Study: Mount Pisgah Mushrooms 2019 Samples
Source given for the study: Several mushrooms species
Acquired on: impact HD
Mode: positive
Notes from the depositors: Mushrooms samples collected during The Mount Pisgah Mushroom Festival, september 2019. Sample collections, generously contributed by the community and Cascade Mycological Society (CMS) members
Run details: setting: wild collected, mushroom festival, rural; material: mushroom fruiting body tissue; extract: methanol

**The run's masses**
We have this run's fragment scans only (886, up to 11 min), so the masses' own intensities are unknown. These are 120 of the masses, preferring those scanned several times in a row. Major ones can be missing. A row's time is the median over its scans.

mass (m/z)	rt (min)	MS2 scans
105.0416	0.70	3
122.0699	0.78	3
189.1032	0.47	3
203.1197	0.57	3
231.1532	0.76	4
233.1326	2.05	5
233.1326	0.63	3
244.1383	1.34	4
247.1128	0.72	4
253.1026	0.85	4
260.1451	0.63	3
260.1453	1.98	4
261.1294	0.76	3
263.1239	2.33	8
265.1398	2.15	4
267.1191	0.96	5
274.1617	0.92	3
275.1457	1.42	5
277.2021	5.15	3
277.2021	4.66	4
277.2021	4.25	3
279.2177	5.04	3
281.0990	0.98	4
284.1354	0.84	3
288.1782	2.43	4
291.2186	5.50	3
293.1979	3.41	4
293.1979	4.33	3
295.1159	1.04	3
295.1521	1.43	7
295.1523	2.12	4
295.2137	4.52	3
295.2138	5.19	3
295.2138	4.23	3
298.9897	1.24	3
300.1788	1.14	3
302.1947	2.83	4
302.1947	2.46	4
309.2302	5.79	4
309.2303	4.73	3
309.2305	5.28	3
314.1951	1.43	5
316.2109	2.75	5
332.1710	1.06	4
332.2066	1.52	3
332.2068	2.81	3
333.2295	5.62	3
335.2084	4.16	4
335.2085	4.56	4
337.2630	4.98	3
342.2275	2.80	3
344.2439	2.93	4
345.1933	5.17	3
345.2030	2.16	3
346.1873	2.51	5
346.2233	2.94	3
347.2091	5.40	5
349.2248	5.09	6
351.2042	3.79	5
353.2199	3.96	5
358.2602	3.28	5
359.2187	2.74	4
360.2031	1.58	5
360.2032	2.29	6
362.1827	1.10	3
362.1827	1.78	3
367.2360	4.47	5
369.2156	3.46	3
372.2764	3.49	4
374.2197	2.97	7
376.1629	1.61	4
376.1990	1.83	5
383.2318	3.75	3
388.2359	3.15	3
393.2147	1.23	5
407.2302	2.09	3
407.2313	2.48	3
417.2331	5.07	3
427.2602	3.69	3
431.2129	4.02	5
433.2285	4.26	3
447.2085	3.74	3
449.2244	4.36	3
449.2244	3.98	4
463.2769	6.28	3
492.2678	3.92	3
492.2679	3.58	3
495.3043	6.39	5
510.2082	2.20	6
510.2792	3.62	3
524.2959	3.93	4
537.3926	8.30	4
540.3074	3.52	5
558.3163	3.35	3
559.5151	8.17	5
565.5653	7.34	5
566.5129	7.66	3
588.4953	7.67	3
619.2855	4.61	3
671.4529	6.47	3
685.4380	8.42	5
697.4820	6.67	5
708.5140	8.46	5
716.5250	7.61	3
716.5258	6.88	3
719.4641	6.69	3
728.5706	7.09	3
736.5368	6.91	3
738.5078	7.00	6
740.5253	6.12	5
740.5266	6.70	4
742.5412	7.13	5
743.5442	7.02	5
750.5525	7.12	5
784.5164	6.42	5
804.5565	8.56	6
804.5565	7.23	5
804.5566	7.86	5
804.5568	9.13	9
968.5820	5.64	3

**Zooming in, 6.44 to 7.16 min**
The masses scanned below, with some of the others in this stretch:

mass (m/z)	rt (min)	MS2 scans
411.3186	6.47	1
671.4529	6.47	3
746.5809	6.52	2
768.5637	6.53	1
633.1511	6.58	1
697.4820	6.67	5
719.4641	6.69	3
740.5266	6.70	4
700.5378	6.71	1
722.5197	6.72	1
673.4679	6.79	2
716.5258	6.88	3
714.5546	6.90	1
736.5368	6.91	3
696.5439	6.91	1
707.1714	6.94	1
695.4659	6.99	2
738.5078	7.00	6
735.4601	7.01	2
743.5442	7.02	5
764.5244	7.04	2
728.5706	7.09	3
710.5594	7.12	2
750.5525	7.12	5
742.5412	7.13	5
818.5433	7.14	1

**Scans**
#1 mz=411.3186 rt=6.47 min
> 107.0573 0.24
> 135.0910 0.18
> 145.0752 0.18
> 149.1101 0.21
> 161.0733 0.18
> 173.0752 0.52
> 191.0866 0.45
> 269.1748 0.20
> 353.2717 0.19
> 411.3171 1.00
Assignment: Small ions: 145.0752 C9H9N2+, 135.0910 C8H11N2+. No formula scored well. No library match.

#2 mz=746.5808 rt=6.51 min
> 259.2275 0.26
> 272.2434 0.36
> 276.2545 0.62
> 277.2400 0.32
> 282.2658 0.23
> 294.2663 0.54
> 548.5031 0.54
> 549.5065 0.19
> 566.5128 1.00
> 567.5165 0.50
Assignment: A weak lead: HexCer 35:1;O4, C41H79NO10, [M+H]+. (p = 0.51).
Fragment ions: 259.2275 = C15H31O3+; 276.2545 = C15H34NO3+; 277.2400 = C18H31NO+•; 548.5031 = C35H66NO3+; 566.5128 = C35H68NO4+

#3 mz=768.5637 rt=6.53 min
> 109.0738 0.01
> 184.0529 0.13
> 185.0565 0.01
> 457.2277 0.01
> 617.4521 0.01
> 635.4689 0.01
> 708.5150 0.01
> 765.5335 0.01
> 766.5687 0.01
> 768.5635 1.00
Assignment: Comes out with scan 2, and the two masses fit one molecule, C41H79NO10, as [M+H]+ there and [M+Na]+ here. Without that clue: Best ion formula, uncertain: C43H78NO10+. A better scan would help confirm this.

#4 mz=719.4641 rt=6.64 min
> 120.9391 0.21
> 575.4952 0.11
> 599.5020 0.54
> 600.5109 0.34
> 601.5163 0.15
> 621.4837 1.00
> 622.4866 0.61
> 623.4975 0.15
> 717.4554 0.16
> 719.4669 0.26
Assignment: Best ion formula, uncertain: C39H69NaO8P+. (p = 0.51).
Fragment ions: 599.5020 = C37H68NaO4+; 621.4837 = C39H66NaO4+; 719.4669 = precursor

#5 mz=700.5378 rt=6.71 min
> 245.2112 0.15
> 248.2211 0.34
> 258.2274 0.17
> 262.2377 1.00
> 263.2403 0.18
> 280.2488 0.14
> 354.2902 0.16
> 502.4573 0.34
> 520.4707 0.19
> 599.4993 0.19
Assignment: A weak lead: HexCer 33:2;O3, C39H73NO9, [M+H]+. (p = 0.53).
Fragment ions: 245.2112 = C14H29O3+; 248.2211 = C13H30NO3+; 262.2377 = C14H32NO3+; 354.2902 = C25H38O+•; 520.4707 = C33H62NO3+

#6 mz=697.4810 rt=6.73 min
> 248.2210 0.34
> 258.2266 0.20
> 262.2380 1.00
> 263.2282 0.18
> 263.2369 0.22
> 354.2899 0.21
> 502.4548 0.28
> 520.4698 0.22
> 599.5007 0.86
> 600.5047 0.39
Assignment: Ion formula C39H70O8P+; adduct and structure open. A better scan would help confirm this.

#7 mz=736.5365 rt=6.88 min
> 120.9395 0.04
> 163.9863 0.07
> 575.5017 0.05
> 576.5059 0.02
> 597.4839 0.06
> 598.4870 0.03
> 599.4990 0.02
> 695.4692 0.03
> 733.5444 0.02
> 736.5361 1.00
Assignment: Best ion formula, uncertain: C40H75NNaO9+. This ion alone may not settle the call.

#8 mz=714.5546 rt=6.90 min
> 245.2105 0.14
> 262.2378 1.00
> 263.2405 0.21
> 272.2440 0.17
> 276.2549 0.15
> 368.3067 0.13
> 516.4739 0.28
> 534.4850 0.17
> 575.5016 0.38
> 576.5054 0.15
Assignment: A weak lead: HexCer 34:2;O3, C40H75NO9, [M+H]+. (p = 0.51).
Fragment ions: 245.2105 = C14H29O3+; 262.2378 = C14H32NO3+; 368.3067 = C26H40O+•; 575.5016 = C37H67O4+

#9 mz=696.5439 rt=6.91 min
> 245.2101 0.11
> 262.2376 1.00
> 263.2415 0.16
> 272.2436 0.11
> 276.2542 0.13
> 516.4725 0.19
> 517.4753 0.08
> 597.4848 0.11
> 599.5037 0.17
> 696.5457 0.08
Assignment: Appears at about the same time as scan 8, and the two masses fit one molecule, C40H75NO9, as [M+H]+ there and [M+H-H2O]+ here. So this ion is probably C40H74NO8+.
Fragment ions: 245.2101 = C14H29O3+; 262.2376 = C14H32NO3+; 276.2542 = C15H34NO3+; 597.4848 = C39H65O4+; 599.5037 = C39H67O4+; 696.5457 = precursor

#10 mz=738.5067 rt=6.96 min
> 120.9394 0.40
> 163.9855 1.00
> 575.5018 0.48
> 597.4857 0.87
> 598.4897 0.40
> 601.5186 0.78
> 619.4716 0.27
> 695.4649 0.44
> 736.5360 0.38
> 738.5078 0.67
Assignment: Ion formula C39H74NNaO8P+; adduct and structure open. (p = 0.96). Class: Glycerophospholipids. This ion alone may not settle the call.
Fragment ions: 601.5186 = C37H70NaO4+; 619.4716 = C34H68O7P+; 695.4649 = C37H69NaO8P+; 738.5078 = precursor

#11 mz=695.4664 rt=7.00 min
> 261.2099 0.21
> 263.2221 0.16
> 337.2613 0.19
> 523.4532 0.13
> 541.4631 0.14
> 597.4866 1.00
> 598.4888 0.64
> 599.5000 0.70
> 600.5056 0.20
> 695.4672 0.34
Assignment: Likely the lipid PA 34:2 (C37H69O8P, [M+Na]+). A better scan would help confirm this. (p = 0.84).
Fragment ions: 263.2221 = C14H31O4+; 523.4532 = C36H59O2+; 541.4631 = C36H61O3+; 597.4866 = C37H66NaO4+; 599.5000 = C37H68NaO4+; 695.4672 = precursor

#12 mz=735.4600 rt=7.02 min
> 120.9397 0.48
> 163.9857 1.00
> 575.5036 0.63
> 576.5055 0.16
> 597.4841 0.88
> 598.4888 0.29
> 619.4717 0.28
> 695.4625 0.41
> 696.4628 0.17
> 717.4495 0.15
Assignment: Best ion formula, uncertain: C39H69NaO9P+. A better scan would help confirm this.

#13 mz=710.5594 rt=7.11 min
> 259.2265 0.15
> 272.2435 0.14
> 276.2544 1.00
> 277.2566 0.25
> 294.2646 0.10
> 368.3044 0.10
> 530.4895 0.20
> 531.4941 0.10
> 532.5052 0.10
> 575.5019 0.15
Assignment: Likely the lipid HexCer 35:3;O2 (C41H75NO8, [M+H]+). A better scan would help confirm this. (p = 0.74).
Fragment ions: 259.2265 = C15H31O3+; 276.2544 = C15H34NO3+; 575.5019 = C37H67O4+

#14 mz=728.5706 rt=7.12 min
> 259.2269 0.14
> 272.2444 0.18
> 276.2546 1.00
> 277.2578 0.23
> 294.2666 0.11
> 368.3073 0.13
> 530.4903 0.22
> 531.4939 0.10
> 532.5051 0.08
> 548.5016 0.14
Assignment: A weak lead: HexCer 35:2;O3, C41H77NO9, [M+H]+. A better scan would help confirm this. (p = 0.70).
Fragment ions: 259.2269 = C15H31O3+; 276.2546 = C15H34NO3+; 368.3073 = C26H40O+•; 548.5016 = C35H66NO3+

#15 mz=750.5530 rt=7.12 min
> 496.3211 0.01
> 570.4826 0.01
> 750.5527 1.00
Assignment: Comes out with scan 14, and the two masses fit one molecule, C41H77NO9, as [M+H]+ there and [M+Na]+ here. That would make the ion C41H77NNaO9+.

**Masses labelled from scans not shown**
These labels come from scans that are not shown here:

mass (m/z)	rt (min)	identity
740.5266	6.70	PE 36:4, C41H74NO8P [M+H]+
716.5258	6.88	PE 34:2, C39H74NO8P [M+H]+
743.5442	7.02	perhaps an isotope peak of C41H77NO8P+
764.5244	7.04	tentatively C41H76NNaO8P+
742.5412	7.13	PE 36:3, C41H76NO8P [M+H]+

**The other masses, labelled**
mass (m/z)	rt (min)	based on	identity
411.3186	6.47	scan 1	unassigned
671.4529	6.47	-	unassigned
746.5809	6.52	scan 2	tentatively HexCer 35:1;O4, C41H79NO10 [M+H]+
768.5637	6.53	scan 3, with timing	tentatively C43H78NO10+, though it may just be [M+Na]+ of the molecule that gives 746.5809 (tentatively HexCer 35:1;O4)
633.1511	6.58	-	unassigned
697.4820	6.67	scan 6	probably C39H70O8P+
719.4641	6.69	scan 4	tentatively C39H69NaO8P+
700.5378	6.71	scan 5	tentatively HexCer 33:2;O3, C39H73NO9 [M+H]+
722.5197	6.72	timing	probably [M+Na]+ of the molecule that gives 700.5378 (tentatively HexCer 33:2;O3)
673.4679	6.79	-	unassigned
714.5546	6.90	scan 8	tentatively HexCer 34:2;O3, C40H75NO9 [M+H]+
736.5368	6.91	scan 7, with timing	probably [M+Na]+ of the molecule that gives 714.5546 (tentatively HexCer 34:2;O3)
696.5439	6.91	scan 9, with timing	probably [M+H-H2O]+ of the molecule that gives 714.5546 (tentatively HexCer 34:2;O3)
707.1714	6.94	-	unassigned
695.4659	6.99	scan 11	likely PA 34:2, C37H69O8P [M+Na]+
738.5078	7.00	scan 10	probably C39H74NNaO8P+
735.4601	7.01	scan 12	tentatively C39H69NaO9P+
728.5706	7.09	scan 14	tentatively HexCer 35:2;O3, C41H77NO9 [M+H]+
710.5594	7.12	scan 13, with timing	likely HexCer 35:3;O2, C41H75NO8 [M+H]+, though it may just be [M+H-H2O]+ of the molecule that gives 728.5706 (tentatively HexCer 35:2;O3)
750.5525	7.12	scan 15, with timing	probably [M+Na]+ of the molecule that gives 728.5706 (tentatively HexCer 35:2;O3)
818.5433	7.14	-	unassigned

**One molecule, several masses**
- At 6.71 min, 2 masses probably come from one molecule, tentatively HexCer 33:2;O3 (C39H73NO9): 700.5378 [M+H]+ and 722.5197 [M+Na]+.
- At 6.90 min, 3 masses probably come from one molecule, tentatively HexCer 34:2;O3 (C40H75NO9): 714.5546 [M+H]+, 736.5368 [M+Na]+ and 696.5439 [M+H-H2O]+.
- At 7.09 min, 2 masses probably come from one molecule, tentatively HexCer 35:2;O3 (C41H77NO9): 728.5706 [M+H]+ and 750.5525 [M+Na]+.